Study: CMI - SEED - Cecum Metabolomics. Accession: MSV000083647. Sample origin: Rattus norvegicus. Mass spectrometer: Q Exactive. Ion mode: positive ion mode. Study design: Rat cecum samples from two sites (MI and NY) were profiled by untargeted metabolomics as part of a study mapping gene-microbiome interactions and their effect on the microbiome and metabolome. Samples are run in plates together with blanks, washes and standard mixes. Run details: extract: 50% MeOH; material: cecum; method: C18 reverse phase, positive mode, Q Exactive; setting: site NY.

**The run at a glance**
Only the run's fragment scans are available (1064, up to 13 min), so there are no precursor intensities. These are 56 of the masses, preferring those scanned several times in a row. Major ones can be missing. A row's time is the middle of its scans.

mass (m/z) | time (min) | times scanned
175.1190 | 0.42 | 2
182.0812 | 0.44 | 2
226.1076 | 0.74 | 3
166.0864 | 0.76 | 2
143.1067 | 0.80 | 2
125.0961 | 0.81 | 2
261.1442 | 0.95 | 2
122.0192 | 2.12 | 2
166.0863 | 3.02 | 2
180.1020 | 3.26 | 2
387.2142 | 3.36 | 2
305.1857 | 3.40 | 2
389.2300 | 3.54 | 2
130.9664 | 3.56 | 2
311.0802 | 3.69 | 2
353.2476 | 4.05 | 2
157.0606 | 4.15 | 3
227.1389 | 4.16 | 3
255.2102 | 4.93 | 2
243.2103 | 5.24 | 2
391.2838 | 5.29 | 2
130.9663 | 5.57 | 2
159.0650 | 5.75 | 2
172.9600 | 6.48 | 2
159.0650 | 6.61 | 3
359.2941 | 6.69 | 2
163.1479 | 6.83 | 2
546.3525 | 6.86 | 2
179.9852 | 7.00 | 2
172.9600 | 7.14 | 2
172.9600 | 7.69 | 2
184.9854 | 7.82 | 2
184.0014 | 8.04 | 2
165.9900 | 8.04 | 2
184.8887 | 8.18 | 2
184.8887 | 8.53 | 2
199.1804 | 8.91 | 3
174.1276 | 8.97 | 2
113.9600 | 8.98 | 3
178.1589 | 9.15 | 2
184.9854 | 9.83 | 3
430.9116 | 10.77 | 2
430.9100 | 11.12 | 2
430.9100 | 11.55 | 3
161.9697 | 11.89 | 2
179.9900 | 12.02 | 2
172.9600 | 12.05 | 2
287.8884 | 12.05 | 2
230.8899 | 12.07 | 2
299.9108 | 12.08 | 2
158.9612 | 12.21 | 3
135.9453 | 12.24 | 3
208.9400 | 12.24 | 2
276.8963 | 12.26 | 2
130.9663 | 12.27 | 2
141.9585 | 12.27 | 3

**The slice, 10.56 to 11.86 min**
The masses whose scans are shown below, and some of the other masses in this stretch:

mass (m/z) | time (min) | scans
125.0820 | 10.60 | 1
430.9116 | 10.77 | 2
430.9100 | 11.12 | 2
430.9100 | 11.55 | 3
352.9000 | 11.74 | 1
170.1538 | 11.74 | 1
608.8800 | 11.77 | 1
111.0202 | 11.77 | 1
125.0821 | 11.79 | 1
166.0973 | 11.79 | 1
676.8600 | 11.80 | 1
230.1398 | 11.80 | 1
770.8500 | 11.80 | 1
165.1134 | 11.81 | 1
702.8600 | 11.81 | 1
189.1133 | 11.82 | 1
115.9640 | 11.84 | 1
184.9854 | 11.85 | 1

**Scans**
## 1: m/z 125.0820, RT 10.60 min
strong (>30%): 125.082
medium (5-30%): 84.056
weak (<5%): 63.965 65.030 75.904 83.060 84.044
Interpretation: Composition C5H9N4+; not identified further. (p = 1.00).
Assigned peaks:
  83.060 C4H7N2+ loss of CH2N2
  84.056 C3H6N3+ loss of C2H3N
  125.082 precursor

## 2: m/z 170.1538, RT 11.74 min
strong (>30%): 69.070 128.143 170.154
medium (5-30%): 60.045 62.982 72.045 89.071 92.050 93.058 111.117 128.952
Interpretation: Composition C10H20NO+; not identified further. (p = 1.00).
Assigned peaks:
  60.045 C2H6NO+ loss of C8H14
  69.070 C5H9+ loss of C5H11NO
  72.045 C3H6NO+ loss of C7H14
  111.117 C8H15+ loss of C2H5NO
  128.143 C8H18N+ loss of C2H2O
  170.154 precursor

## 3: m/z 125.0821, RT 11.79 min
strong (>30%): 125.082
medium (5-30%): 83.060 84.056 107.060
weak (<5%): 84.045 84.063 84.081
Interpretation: Composition C5H9N4+; not identified further. (p = 1.00).
Assigned peaks:
  83.060 C4H7N2+ loss of CH2N2
  84.056 C3H6N3+ loss of C2H3N
  125.082 precursor

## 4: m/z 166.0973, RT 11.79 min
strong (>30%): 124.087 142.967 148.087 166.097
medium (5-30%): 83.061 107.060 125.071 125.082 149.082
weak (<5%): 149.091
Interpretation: Likely formula C8H11N3O ([M+H]+, ion C8H12N3O+). (p = 0.97).
Assigned peaks:
  83.061 C4H7N2+ loss of C4H5NO
  107.060 C6H7N2+ loss of C2H5NO
  124.087 C6H10N3+ loss of C2H2O
  125.071 C6H9N2O+ loss of C2H3N
  148.087 C8H10N3+ loss of H2O
  166.097 precursor

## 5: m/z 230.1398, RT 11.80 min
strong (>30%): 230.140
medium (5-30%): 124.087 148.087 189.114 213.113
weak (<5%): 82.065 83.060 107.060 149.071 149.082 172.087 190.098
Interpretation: Composition C12H16N5+; not identified further. (p = 1.00).
Assigned peaks:
  82.065 C5H8N+ loss of C7H8N4
  83.060 C4H7N2+ loss of C8H9N3
  107.060 C6H7N2+ loss of C6H9N3
  124.087 C6H10N3+ loss of C6H6N2
  148.087 C8H10N3+ loss of C4H6N2
  149.082 C7H9N4+ loss of C5H7N
  172.087 C10H10N3+ loss of C2H6N2
  189.114 C10H13N4+ loss of C2H3N
  213.113 C12H13N4+ loss of NH3
  230.140 precursor

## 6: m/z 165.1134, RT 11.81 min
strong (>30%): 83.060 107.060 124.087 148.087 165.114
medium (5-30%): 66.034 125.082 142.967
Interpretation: Composition C8H13N4+; not identified further. (p = 1.00).
Assigned peaks:
  66.034 C4H4N+ loss of C4H9N3
  83.060 C4H7N2+ loss of C4H6N2
  107.060 C6H7N2+ loss of C2H6N2
  124.087 C6H10N3+ loss of C2H3N
  125.082 C5H9N4+ loss of C3H4
  148.087 C8H10N3+ loss of NH3
  165.114 precursor

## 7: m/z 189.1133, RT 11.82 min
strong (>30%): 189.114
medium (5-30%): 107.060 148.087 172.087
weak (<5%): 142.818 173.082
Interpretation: Composition C10H13N4+; not identified further. Possibly formed in the source. (p = 1.00).
Assigned peaks:
  107.060 C6H7N2+ loss of C4H6N2
  148.087 C8H10N3+ loss of C2H3N
  172.087 C10H10N3+ loss of NH3
  173.082 C9H9N4+ loss of CH4
  189.114 precursor

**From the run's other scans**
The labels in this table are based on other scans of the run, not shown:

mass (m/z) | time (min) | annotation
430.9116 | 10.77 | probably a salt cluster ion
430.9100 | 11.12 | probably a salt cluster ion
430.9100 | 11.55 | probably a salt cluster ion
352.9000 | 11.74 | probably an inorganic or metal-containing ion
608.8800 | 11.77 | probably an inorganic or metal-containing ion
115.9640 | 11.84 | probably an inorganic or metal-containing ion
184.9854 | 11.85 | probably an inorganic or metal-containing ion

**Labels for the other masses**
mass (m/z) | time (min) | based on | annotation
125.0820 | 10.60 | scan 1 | C5H9N4+
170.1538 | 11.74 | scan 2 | C10H20NO+
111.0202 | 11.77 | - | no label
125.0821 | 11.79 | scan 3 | C5H9N4+
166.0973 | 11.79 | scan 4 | probably C8H11N3O [M+H]+
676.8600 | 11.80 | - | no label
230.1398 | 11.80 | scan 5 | C12H16N5+
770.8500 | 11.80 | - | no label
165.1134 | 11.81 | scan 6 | C8H13N4+
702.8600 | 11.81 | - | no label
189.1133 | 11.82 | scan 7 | C10H13N4+